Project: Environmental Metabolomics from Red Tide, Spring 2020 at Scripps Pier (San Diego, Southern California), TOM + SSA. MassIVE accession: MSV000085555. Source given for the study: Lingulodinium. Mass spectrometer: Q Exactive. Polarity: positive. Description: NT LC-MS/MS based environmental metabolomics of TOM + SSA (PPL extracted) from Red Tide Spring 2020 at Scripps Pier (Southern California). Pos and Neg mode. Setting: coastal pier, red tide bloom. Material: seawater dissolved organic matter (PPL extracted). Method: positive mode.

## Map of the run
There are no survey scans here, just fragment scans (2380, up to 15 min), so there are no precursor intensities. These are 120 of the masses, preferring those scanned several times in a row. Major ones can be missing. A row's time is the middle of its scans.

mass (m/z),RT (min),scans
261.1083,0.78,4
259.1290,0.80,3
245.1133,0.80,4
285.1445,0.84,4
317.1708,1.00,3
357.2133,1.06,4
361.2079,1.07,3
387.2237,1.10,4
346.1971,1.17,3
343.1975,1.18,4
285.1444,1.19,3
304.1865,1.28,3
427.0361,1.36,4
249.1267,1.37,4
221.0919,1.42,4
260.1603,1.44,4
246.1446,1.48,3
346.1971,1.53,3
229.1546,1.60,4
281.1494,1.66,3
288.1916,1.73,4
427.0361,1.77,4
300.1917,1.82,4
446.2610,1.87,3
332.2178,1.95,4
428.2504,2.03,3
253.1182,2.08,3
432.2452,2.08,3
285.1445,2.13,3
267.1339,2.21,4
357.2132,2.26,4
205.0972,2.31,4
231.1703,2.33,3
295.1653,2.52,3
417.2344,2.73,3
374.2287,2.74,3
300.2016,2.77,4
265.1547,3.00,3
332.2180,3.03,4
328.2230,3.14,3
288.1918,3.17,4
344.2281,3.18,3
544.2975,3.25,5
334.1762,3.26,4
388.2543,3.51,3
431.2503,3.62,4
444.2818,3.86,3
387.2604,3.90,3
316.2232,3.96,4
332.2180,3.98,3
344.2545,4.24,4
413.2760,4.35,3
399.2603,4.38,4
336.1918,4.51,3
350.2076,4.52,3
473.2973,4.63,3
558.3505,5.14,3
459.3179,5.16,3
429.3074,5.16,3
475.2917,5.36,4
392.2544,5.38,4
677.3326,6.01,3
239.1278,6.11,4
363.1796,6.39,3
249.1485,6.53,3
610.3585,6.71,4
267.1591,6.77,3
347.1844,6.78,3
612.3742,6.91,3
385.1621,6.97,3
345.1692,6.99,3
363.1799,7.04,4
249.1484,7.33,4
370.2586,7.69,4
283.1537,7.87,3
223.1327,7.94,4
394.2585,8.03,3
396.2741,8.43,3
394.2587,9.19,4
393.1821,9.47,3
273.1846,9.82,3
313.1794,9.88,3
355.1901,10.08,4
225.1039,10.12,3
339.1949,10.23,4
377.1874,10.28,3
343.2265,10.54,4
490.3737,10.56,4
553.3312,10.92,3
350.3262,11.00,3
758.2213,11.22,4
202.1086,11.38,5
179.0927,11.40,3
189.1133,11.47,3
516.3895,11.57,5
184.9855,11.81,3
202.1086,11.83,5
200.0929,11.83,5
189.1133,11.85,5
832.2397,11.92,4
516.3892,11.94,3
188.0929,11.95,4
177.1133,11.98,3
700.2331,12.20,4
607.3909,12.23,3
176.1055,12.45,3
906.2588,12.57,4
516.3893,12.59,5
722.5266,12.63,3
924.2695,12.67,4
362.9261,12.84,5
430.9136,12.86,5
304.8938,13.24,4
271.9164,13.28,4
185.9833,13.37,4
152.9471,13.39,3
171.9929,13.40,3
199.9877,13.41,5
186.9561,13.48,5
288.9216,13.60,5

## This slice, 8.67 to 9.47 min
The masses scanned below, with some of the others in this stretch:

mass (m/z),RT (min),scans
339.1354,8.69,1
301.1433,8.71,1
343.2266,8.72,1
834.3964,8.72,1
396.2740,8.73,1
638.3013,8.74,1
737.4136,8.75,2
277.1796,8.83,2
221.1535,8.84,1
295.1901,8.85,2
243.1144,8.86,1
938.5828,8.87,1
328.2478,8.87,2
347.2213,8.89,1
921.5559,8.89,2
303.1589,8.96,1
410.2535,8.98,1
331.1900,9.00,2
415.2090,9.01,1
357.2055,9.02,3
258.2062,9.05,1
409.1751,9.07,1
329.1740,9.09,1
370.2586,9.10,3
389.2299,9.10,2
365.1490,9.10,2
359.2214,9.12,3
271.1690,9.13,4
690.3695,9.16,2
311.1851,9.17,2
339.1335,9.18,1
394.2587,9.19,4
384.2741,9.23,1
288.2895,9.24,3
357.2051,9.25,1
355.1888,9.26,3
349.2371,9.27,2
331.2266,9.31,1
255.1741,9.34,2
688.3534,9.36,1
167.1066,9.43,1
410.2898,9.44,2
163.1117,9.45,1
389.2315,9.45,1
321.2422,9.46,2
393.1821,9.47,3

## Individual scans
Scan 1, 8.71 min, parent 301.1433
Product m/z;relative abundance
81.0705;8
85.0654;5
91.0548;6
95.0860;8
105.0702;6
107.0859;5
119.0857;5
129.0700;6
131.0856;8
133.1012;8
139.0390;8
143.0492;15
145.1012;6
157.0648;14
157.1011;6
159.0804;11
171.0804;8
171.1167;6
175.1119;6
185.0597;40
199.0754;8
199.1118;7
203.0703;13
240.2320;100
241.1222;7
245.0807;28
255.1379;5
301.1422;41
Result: Composition C18H21O4+; not identified further. (p = 0.99).
Peak assignments: m/z 81.0705 C6H9+; m/z 85.0654 C5H9O+; m/z 91.0548 C7H7+; m/z 95.0860 C7H11+; m/z 105.0702 C8H9+; m/z 107.0859 C8H11+; m/z 119.0857 C9H11+; m/z 129.0700 C10H9+; m/z 131.0856 C10H11+; m/z 133.1012 C10H13+; m/z 139.0390 C7H7O3+; m/z 143.0492 C10H7O+; m/z 145.1012 C11H13+; m/z 157.0648 C11H9O+; m/z 157.1011 C12H13+; m/z 159.0804 C11H11O+; m/z 171.0804 C12H11O+; m/z 171.1167 C13H15+; m/z 175.1119 C12H15O+; m/z 185.0597 C12H9O2+; m/z 199.0754 C13H11O2+; m/z 199.1118 C14H15O+; m/z 203.0703 C12H11O3+ loss of C6H10O; m/z 241.1222 C16H17O2+ loss of C2H4O2; m/z 245.0807 C14H13O4+ loss of C4H8; m/z 255.1379 C17H19O2+ loss of CH2O2; m/z 301.1422 C18H21O4+ precursor

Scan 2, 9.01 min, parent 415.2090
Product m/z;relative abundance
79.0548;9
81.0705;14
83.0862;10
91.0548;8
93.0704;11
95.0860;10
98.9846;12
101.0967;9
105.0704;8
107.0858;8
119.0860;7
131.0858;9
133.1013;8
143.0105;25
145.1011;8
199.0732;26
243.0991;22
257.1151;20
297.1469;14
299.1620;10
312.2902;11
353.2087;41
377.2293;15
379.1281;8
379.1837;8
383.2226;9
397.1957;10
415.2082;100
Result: Composition C22H32NaO6+; not identified further. (p = 0.90).
Possible structures for C22H32O6 [M+Na]+ (probability): 10% Blinin, CC(=O)OCC12CCC(C)C(C)(CCC3=CC(=O)OC3)C1CC(O)C=C2CO; 4% Ajugarin II, CC(=O)OCC12C(O)CC(C)C(C)(CCC3=CC(=O)OC3)C1CCCC21CO1; 86% something else
Peak assignments: m/z 79.0548 C6H7+; m/z 81.0705 C6H9+; m/z 83.0862 C6H11+; m/z 91.0548 C7H7+; m/z 93.0704 C7H9+; m/z 95.0860 C7H11+; m/z 101.0967 C6H13O+; m/z 105.0704 C8H9+; m/z 107.0858 C8H11+; m/z 119.0860 C9H11+; m/z 131.0858 C10H11+; m/z 133.1013 C10H13+; m/z 143.0105 C7H4NaO2+; m/z 145.1011 C11H13+; m/z 199.0732 C11H12NaO2+; m/z 243.0991 C13H16NaO3+; m/z 257.1151 C14H18NaO3+; m/z 297.1469 C17H22NaO3+; m/z 299.1620 C17H24NaO3+; m/z 353.2087 C21H30NaO3+ loss of CH2O3; m/z 415.2082 C22H32NaO6+ precursor

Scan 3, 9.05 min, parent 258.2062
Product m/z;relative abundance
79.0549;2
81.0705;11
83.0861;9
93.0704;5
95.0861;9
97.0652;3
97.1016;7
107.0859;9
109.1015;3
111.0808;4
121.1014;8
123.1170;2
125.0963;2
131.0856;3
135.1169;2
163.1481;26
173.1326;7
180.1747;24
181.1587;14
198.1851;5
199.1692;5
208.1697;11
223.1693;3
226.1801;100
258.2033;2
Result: Composition C14H28NO3+; not identified further. (p = 1.00). Likely class: Fatty Acyls.
Peak assignments: m/z 81.0705 C6H9+; m/z 83.0861 C6H11+; m/z 93.0704 C7H9+; m/z 95.0861 C7H11+; m/z 97.1016 C7H13+; m/z 107.0859 C8H11+; m/z 121.1014 C9H13+; m/z 163.1481 C12H19+; m/z 173.1326 C13H17+; m/z 180.1747 C12H22N+ loss of C2H6O3; m/z 181.1587 C12H21O+ loss of C2H7NO2; m/z 198.1851 C12H24NO+ loss of C2H4O2; m/z 199.1692 C12H23O2+ loss of C2H5NO; m/z 208.1697 C13H22NO+; m/z 226.1801 C13H24NO2+ loss of CH4O

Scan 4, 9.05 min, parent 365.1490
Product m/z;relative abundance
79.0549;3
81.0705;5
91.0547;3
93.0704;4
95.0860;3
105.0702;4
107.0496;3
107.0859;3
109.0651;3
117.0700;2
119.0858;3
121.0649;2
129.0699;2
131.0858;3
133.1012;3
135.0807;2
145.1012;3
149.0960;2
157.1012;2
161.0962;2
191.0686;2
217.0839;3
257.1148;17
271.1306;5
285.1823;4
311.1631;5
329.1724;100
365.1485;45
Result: C18H27ClNaO4+; most likely C18H27ClO4 as [M+Na]+. No structure assigned. (p = 0.95).
Peak assignments: m/z 81.0705 C6H9+; m/z 257.1148 C14H18NaO3+; m/z 271.1306 C15H20NaO3+ loss of C3H7ClO; m/z 329.1724 C18H26NaO4+ loss of HCl; m/z 365.1485 C18H27ClNaO4+ precursor

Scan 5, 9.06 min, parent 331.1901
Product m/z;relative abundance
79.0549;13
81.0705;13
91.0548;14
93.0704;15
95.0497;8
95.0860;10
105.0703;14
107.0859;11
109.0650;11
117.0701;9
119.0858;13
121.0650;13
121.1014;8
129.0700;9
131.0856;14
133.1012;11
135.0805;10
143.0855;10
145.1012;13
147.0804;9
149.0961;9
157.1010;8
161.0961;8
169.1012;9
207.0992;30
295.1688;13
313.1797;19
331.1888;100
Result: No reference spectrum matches. No formula scored well. Mass differences fit H2O to 313.1797, 2 H2O to 295.1688. By mass alone: 169.1012 C13H13+, 157.1010 C12H13+, 149.0961 C10H13O+, 145.1012 C11H13+, 143.0855 C11H11+, 135.0805 C9H11O+, 133.1012 C10H13+, 131.0856 C10H11+, 129.0700 C10H9+, 121.1014 C9H13+, 121.0650 C8H9O+, 119.0858 C9H11+, 117.0701 C9H9+, 109.0650 C7H9O+, 107.0859 C8H11+, 105.0703 C8H9+, 95.0860 C7H11+, 95.0497 C6H7O+, 93.0704 C7H9+, 91.0548 C7H7+, 81.0705 C6H9+, 79.0549 C6H7+. Commonly read as 91.0548 (benzyl or tropylium), though other structures fit.

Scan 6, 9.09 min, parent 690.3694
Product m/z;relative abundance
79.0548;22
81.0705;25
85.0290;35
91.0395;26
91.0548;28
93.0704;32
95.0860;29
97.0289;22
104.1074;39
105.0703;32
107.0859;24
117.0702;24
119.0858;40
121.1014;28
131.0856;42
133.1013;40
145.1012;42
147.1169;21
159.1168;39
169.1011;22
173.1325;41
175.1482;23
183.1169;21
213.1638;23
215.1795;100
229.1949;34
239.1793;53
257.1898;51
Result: Composition C33H56NO14+; not identified further. (p = 0.99). Likely class: Glycerolipids.
Peak assignments: m/z 79.0548 C6H7+; m/z 81.0705 C6H9+; m/z 85.0290 C4H5O2+; m/z 91.0395 C3H7O3+; m/z 91.0548 C7H7+; m/z 93.0704 C7H9+; m/z 95.0860 C7H11+; m/z 97.0289 C5H5O2+; m/z 105.0703 C8H9+; m/z 107.0859 C8H11+; m/z 117.0702 C9H9+; m/z 119.0858 C9H11+; m/z 121.1014 C9H13+; m/z 131.0856 C10H11+; m/z 133.1013 C10H13+; m/z 145.1012 C11H13+; m/z 147.1169 C11H15+; m/z 159.1168 C12H15+; m/z 169.1011 C13H13+; m/z 173.1325 C13H17+; m/z 175.1482 C13H19+; m/z 183.1169 C14H15+; m/z 213.1638 C16H21+; m/z 215.1795 C16H23+; m/z 229.1949 C17H25+; m/z 239.1793 C18H23+; m/z 257.1898 C18H25O+

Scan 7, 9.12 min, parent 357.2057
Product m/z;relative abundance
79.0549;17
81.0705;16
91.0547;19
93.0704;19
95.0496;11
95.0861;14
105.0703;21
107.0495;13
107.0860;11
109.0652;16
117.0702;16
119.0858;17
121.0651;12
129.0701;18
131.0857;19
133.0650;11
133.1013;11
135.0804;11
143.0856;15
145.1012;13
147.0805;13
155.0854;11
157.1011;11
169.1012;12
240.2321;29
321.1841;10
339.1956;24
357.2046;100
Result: Composition C22H29O4+; not identified further. (p = 1.00).
Peak assignments: m/z 79.0549 C6H7+; m/z 81.0705 C6H9+; m/z 91.0547 C7H7+; m/z 93.0704 C7H9+; m/z 95.0496 C6H7O+; m/z 95.0861 C7H11+; m/z 105.0703 C8H9+; m/z 107.0495 C7H7O+; m/z 107.0860 C8H11+; m/z 109.0652 C7H9O+; m/z 117.0702 C9H9+; m/z 119.0858 C9H11+; m/z 121.0651 C8H9O+; m/z 129.0701 C10H9+; m/z 131.0857 C10H11+; m/z 133.0650 C9H9O+; m/z 133.1013 C10H13+; m/z 135.0804 C9H11O+; m/z 143.0856 C11H11+; m/z 145.1012 C11H13+; m/z 147.0805 C10H11O+; m/z 155.0854 C12H11+; m/z 157.1011 C12H13+; m/z 169.1012 C13H13+; m/z 339.1956 C22H27O3+ loss of H2O; m/z 357.2046 C22H29O4+ precursor

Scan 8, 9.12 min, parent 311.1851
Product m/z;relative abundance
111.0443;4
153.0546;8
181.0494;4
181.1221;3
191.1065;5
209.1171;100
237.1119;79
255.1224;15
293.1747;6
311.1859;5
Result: C17H27O5+; most likely C17H26O5 as [M+H]+. No structure assigned. (p = 0.83).
Peak assignments: m/z 111.0443 C6H7O2+; m/z 153.0546 C8H9O3+; m/z 181.0494 C9H9O4+; m/z 191.1065 C12H15O2+; m/z 209.1171 C12H17O3+; m/z 237.1119 C13H17O4+ loss of C4H10O; m/z 255.1224 C13H19O5+ loss of C4H8; m/z 293.1747 C17H25O4+ loss of H2O; m/z 311.1859 C17H27O5+ precursor

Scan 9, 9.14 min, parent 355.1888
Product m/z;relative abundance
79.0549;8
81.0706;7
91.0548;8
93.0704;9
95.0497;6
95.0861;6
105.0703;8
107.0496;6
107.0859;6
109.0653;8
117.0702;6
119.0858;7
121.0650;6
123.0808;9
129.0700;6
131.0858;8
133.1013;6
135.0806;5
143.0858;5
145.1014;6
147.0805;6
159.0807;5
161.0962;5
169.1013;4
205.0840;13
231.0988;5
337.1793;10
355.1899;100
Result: Composition C22H27O4+; not identified further. (p = 0.97).
Peak assignments: m/z 79.0549 C6H7+; m/z 81.0706 C6H9+; m/z 91.0548 C7H7+; m/z 93.0704 C7H9+; m/z 95.0497 C6H7O+; m/z 95.0861 C7H11+; m/z 105.0703 C8H9+; m/z 107.0496 C7H7O+; m/z 107.0859 C8H11+; m/z 109.0653 C7H9O+; m/z 117.0702 C9H9+; m/z 119.0858 C9H11+; m/z 121.0650 C8H9O+; m/z 123.0808 C8H11O+; m/z 129.0700 C10H9+; m/z 131.0858 C10H11+; m/z 133.1013 C10H13+; m/z 135.0806 C9H11O+; m/z 143.0858 C11H11+; m/z 145.1014 C11H13+; m/z 147.0805 C10H11O+; m/z 159.0807 C11H11O+; m/z 161.0962 C11H13O+; m/z 169.1013 C13H13+; m/z 337.1793 C22H25O3+ loss of H2O; m/z 355.1899 C22H27O4+ precursor

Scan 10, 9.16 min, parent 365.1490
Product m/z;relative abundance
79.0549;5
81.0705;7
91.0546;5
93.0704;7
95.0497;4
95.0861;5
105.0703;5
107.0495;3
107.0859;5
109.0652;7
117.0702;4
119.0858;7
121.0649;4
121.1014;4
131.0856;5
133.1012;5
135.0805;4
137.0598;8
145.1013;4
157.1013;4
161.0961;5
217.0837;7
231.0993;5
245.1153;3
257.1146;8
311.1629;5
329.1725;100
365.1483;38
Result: C18H27ClNaO4+; most likely C18H27ClO4 as [M+Na]+. No structure assigned. (p = 0.94).
Peak assignments: m/z 79.0549 C6H7+; m/z 81.0705 C6H9+; m/z 91.0546 C7H7+; m/z 93.0704 C7H9+; m/z 95.0861 C7H11+; m/z 105.0703 C8H9+; m/z 107.0859 C8H11+; m/z 109.0652 C7H9O+; m/z 119.0858 C9H11+; m/z 131.0856 C10H11+; m/z 133.1012 C10H13+; m/z 135.0805 C9H11O+; m/z 137.0598 C8H9O2+; m/z 161.0961 C11H13O+; m/z 217.0837 C11H14NaO3+; m/z 231.0993 C12H16NaO3+; m/z 257.1146 C14H18NaO3+; m/z 329.1725 C18H26NaO4+ loss of HCl; m/z 365.1483 C18H27ClNaO4+ precursor

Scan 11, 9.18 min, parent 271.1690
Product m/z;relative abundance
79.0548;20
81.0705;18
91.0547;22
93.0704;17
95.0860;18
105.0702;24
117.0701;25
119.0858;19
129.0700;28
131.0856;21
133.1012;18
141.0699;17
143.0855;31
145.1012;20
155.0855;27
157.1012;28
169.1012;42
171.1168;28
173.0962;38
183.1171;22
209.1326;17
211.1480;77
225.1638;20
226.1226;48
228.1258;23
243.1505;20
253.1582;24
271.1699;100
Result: Composition C18H23O2+; not identified further. (p = 1.00).
Peak assignments: m/z 79.0548 C6H7+; m/z 81.0705 C6H9+; m/z 91.0547 C7H7+; m/z 93.0704 C7H9+; m/z 95.0860 C7H11+; m/z 105.0702 C8H9+; m/z 117.0701 C9H9+; m/z 119.0858 C9H11+; m/z 129.0700 C10H9+; m/z 131.0856 C10H11+; m/z 133.1012 C10H13+; m/z 141.0699 C11H9+; m/z 143.0855 C11H11+; m/z 145.1012 C11H13+; m/z 155.0855 C12H11+; m/z 157.1012 C12H13+; m/z 169.1012 C13H13+; m/z 171.1168 C13H15+; m/z 173.0962 C12H13O+ loss of C6H10O; m/z 183.1171 C14H15+ loss of C4H8O2; m/z 209.1326 C16H17+ loss of C2H6O2; m/z 211.1480 C16H19+ loss of C2H4O2; m/z 225.1638 C17H21+ loss of CH2O2; m/z 253.1582 C18H21O+ loss of H2O; m/z 271.1699 C18H23O2+ precursor

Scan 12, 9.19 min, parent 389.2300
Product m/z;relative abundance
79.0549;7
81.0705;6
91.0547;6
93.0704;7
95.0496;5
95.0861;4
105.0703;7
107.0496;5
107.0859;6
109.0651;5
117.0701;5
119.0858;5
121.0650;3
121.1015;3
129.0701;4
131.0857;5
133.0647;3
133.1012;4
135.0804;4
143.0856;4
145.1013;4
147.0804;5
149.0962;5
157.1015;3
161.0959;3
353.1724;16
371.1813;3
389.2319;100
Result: Tentative composition C21H34NaO5+. This ion alone may not settle the call. (p = 0.89).
Peak assignments: m/z 79.0549 C6H7+; m/z 81.0705 C6H9+; m/z 91.0547 C7H7+; m/z 93.0704 C7H9+; m/z 95.0496 C6H7O+; m/z 95.0861 C7H11+; m/z 105.0703 C8H9+; m/z 107.0496 C7H7O+; m/z 107.0859 C8H11+; m/z 109.0651 C7H9O+; m/z 117.0701 C9H9+; m/z 119.0858 C9H11+; m/z 121.0650 C8H9O+; m/z 121.1015 C9H13+; m/z 129.0701 C10H9+; m/z 131.0857 C10H11+; m/z 133.0647 C9H9O+; m/z 133.1012 C10H13+; m/z 135.0804 C9H11O+; m/z 143.0856 C11H11+; m/z 145.1013 C11H13+; m/z 147.0804 C10H11O+; m/z 149.0962 C10H13O+; m/z 157.1015 C12H13+; m/z 161.0959 C11H13O+; m/z 389.2319 C21H34NaO5+ precursor

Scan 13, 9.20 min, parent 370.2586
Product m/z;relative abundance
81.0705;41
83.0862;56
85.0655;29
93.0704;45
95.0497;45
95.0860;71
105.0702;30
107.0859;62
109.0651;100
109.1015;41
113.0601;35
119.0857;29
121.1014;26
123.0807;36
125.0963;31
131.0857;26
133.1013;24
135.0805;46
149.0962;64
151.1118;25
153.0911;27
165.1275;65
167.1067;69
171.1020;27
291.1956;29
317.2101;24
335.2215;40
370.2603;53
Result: Composition C20H36NO5+; not identified further. (p = 1.00).
Peak assignments: m/z 81.0705 C6H9+; m/z 83.0862 C6H11+; m/z 85.0655 C5H9O+; m/z 93.0704 C7H9+; m/z 95.0497 C6H7O+; m/z 95.0860 C7H11+; m/z 105.0702 C8H9+; m/z 107.0859 C8H11+; m/z 109.0651 C7H9O+; m/z 109.1015 C8H13+; m/z 113.0601 C6H9O2+; m/z 119.0857 C9H11+; m/z 121.1014 C9H13+; m/z 123.0807 C8H11O+; m/z 125.0963 C8H13O+; m/z 131.0857 C10H11+; m/z 133.1013 C10H13+; m/z 135.0805 C9H11O+; m/z 149.0962 C10H13O+; m/z 151.1118 C10H15O+; m/z 153.0911 C9H13O2+; m/z 165.1275 C11H17O+; m/z 167.1067 C10H15O2+; m/z 171.1020 C9H15O3+; m/z 291.1956 C18H27O3+; m/z 335.2215 C20H31O4+ loss of H2O + NH3; m/z 370.2603 C20H36NO5+ precursor

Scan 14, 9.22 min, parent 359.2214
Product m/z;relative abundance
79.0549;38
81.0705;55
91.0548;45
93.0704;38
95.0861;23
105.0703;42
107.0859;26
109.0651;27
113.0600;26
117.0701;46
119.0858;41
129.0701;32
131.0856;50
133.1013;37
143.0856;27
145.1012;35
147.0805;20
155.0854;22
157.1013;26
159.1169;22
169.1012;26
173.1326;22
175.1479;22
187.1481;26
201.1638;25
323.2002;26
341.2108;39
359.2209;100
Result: Composition C22H31O4+; not identified further. (p = 1.00).
Peak assignments: m/z 79.0549 C6H7+; m/z 81.0705 C6H9+; m/z 91.0548 C7H7+; m/z 93.0704 C7H9+; m/z 95.0861 C7H11+; m/z 105.0703 C8H9+; m/z 107.0859 C8H11+; m/z 109.0651 C7H9O+; m/z 113.0600 C6H9O2+; m/z 117.0701 C9H9+; m/z 119.0858 C9H11+; m/z 129.0701 C10H9+; m/z 131.0856 C10H11+; m/z 133.1013 C10H13+; m/z 143.0856 C11H11+; m/z 145.1012 C11H13+; m/z 147.0805 C10H11O+; m/z 155.0854 C12H11+; m/z 157.1013 C12H13+; m/z 159.1169 C12H15+; m/z 169.1012 C13H13+; m/z 173.1326 C13H17+; m/z 175.1479 C13H19+; m/z 187.1481 C14H19+; m/z 201.1638 C15H21+; m/z 323.2002 C22H27O2+ loss of 2 H2O; m/z 341.2108 C22H29O3+ loss of H2O; m/z 359.2209 C22H31O4+ precursor

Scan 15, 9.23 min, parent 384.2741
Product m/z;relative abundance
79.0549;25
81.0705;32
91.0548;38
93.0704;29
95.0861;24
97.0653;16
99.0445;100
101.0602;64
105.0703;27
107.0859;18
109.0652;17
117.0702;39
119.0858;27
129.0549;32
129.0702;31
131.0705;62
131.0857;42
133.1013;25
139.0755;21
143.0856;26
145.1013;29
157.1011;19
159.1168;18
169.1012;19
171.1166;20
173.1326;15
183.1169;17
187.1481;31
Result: Composition C21H38NO5+; not identified further. (p = 0.99).
Peak assignments: m/z 79.0549 C6H7+; m/z 81.0705 C6H9+; m/z 91.0548 C7H7+; m/z 93.0704 C7H9+; m/z 95.0861 C7H11+; m/z 97.0653 C6H9O+; m/z 99.0445 C5H7O2+; m/z 101.0602 C5H9O2+; m/z 105.0703 C8H9+; m/z 107.0859 C8H11+; m/z 109.0652 C7H9O+; m/z 117.0702 C9H9+; m/z 119.0858 C9H11+; m/z 129.0549 C6H9O3+; m/z 129.0702 C10H9+; m/z 131.0705 C6H11O3+; m/z 131.0857 C10H11+; m/z 133.1013 C10H13+; m/z 139.0755 C8H11O2+; m/z 143.0856 C11H11+; m/z 145.1013 C11H13+; m/z 157.1011 C12H13+; m/z 159.1168 C12H15+; m/z 169.1012 C13H13+; m/z 171.1166 C13H15+; m/z 173.1326 C13H17+; m/z 183.1169 C14H15+; m/z 187.1481 C14H19+

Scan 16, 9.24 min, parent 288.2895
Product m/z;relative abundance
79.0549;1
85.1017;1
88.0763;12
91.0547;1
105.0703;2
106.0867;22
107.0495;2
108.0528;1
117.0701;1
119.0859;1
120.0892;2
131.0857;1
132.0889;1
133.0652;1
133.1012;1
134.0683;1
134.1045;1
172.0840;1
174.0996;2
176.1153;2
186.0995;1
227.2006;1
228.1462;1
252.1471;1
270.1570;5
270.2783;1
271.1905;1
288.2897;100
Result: Composition C17H38NO2+; not identified further. (p = 0.99).
Peak assignments: m/z 79.0549 C6H7+; m/z 85.1017 C6H13+; m/z 88.0763 C4H10NO+; m/z 106.0867 C4H12NO2+; m/z 288.2897 C17H38NO2+ precursor

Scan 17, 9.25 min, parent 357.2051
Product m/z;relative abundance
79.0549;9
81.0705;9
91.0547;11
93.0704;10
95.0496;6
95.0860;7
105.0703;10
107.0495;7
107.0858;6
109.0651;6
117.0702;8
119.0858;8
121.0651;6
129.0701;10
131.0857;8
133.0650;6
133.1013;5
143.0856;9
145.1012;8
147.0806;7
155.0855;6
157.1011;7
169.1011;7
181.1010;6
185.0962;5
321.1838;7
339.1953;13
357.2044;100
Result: Composition C22H29O4+; not identified further. (p = 1.00).
Peak assignments: m/z 79.0549 C6H7+; m/z 81.0705 C6H9+; m/z 91.0547 C7H7+; m/z 93.0704 C7H9+; m/z 95.0496 C6H7O+; m/z 95.0860 C7H11+; m/z 105.0703 C8H9+; m/z 107.0495 C7H7O+; m/z 107.0858 C8H11+; m/z 109.0651 C7H9O+; m/z 117.0702 C9H9+; m/z 119.0858 C9H11+; m/z 121.0651 C8H9O+; m/z 129.0701 C10H9+; m/z 131.0857 C10H11+; m/z 133.0650 C9H9O+; m/z 133.1013 C10H13+; m/z 143.0856 C11H11+; m/z 145.1012 C11H13+; m/z 147.0806 C10H11O+; m/z 155.0855 C12H11+; m/z 157.1011 C12H13+; m/z 169.1011 C13H13+; m/z 181.1010 C14H13+; m/z 185.0962 C13H13O+; m/z 339.1953 C22H27O3+ loss of H2O; m/z 357.2044 C22H29O4+ precursor

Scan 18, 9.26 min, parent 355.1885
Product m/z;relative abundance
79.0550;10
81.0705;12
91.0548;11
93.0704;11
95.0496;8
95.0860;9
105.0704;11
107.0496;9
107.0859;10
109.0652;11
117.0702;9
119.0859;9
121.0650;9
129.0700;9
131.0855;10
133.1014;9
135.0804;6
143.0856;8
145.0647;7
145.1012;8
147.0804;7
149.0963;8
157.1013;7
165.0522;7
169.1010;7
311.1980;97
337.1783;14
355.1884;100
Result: Tentative composition C20H28NaO4+. This ion alone may not settle the call. (p = 0.89).
Peak assignments: m/z 79.0550 C6H7+; m/z 81.0705 C6H9+; m/z 91.0548 C7H7+; m/z 93.0704 C7H9+; m/z 95.0496 C6H7O+; m/z 95.0860 C7H11+; m/z 105.0704 C8H9+; m/z 107.0496 C7H7O+; m/z 107.0859 C8H11+; m/z 109.0652 C7H9O+; m/z 117.0702 C9H9+; m/z 119.0859 C9H11+; m/z 121.0650 C8H9O+; m/z 129.0700 C10H9+; m/z 131.0855 C10H11+; m/z 133.1014 C10H13+; m/z 135.0804 C9H11O+; m/z 143.0856 C11H11+; m/z 145.0647 C10H9O+; m/z 145.1012 C11H13+; m/z 147.0804 C10H11O+; m/z 149.0963 C10H13O+; m/z 157.1013 C12H13+; m/z 165.0522 C7H10NaO3+; m/z 169.1010 C13H13+; m/z 311.1980 C19H28NaO2+ loss of CO2; m/z 337.1783 C20H26NaO3+ loss of H2O; m/z 355.1884 C20H28NaO4+ precursor

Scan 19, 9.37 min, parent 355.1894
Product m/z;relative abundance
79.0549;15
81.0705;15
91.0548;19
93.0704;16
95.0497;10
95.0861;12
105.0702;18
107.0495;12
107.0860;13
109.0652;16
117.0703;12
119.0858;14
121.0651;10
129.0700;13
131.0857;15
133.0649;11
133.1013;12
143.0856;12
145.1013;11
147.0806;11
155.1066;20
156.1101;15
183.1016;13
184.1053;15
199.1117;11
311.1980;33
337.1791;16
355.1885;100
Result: Tentative composition C20H28NaO4+. (p = 0.72).
Peak assignments: m/z 79.0549 C6H7+; m/z 81.0705 C6H9+; m/z 91.0548 C7H7+; m/z 93.0704 C7H9+; m/z 95.0497 C6H7O+; m/z 95.0861 C7H11+; m/z 105.0702 C8H9+; m/z 107.0495 C7H7O+; m/z 107.0860 C8H11+; m/z 109.0652 C7H9O+; m/z 117.0703 C9H9+; m/z 119.0858 C9H11+; m/z 121.0651 C8H9O+; m/z 129.0700 C10H9+; m/z 131.0857 C10H11+; m/z 133.0649 C9H9O+; m/z 133.1013 C10H13+; m/z 143.0856 C11H11+; m/z 145.1013 C11H13+; m/z 147.0806 C10H11O+; m/z 155.1066 C9H15O2+; m/z 183.1016 C10H15O3+; m/z 199.1117 C14H15O+; m/z 311.1980 C19H28NaO2+ loss of CO2; m/z 355.1885 C20H28NaO4+ precursor

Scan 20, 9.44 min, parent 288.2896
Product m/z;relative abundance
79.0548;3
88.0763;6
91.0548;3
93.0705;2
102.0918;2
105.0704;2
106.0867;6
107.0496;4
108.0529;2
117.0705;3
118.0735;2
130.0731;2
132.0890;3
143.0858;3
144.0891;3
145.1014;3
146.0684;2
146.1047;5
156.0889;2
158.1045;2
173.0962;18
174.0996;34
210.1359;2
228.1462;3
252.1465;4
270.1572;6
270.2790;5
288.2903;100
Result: C17H38NO2+; most likely C17H34O2 as [M+NH4]+. No structure assigned.

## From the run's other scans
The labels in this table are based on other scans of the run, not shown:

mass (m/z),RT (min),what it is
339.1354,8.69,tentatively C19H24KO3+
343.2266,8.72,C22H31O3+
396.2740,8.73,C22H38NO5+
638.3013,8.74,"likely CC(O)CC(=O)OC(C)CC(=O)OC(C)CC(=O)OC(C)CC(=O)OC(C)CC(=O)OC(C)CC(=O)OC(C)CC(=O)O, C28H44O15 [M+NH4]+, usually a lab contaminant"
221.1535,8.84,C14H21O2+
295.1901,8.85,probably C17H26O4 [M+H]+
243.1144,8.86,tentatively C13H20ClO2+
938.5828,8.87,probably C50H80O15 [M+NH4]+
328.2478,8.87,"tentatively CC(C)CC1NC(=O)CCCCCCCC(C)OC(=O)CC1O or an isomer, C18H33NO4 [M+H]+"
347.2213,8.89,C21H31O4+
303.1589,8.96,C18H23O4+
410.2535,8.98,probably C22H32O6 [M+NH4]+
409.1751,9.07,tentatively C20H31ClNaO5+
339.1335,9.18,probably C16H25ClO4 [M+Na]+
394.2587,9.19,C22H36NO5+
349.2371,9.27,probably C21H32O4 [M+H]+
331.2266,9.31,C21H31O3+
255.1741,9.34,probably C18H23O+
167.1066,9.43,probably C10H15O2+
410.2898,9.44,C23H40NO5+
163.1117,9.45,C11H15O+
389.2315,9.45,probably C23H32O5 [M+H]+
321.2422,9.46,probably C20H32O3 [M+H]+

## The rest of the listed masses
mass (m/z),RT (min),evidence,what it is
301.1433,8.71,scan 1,C18H21O4+
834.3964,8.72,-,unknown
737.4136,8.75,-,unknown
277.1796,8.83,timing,probably [M+H-H2O]+ of the molecule that gives 295.1901 (C17H26O4)
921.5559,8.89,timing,probably [M+H]+ of the molecule that gives 938.5828 (C50H80O15)
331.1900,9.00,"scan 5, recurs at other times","unknown (perhaps background, or a peak's tail)"
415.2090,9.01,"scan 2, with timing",probably [M+Na]+ of the molecule that gives 410.2535 (C22H32O6)
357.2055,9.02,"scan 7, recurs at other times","C22H29O4+ (perhaps background, or a peak's tail)"
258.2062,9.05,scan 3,C14H28NO3+
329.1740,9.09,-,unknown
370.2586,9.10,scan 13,C20H36NO5+
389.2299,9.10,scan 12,tentatively C21H34NaO5+
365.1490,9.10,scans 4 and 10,probably C18H27ClO4 [M+Na]+
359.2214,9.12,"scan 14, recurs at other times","C22H31O4+ (perhaps background, or a peak's tail)"
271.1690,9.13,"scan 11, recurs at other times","C18H23O2+ (perhaps background, or a peak's tail)"
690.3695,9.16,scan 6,C33H56NO14+
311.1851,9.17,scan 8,probably C17H26O5 [M+H]+
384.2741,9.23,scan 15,C21H38NO5+
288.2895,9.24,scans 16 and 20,probably C17H34O2 [M+NH4]+
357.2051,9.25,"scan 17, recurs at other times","C22H29O4+ (perhaps background, or a peak's tail)"
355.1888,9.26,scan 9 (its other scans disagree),C22H27O4+
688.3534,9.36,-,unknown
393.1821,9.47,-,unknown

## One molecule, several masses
- At 8.85 min, 2 masses probably come from one molecule, C17H26O4: 295.1901 [M+H]+ and 277.1796 [M+H-H2O]+.
- At 8.87 min, 2 masses probably come from one molecule, C50H80O15: 938.5828 [M+NH4]+ and 921.5559 [M+H]+.
- At 8.98 min, 2 masses probably come from one molecule, C22H32O6: 410.2535 [M+NH4]+ and 415.2090 [M+Na]+.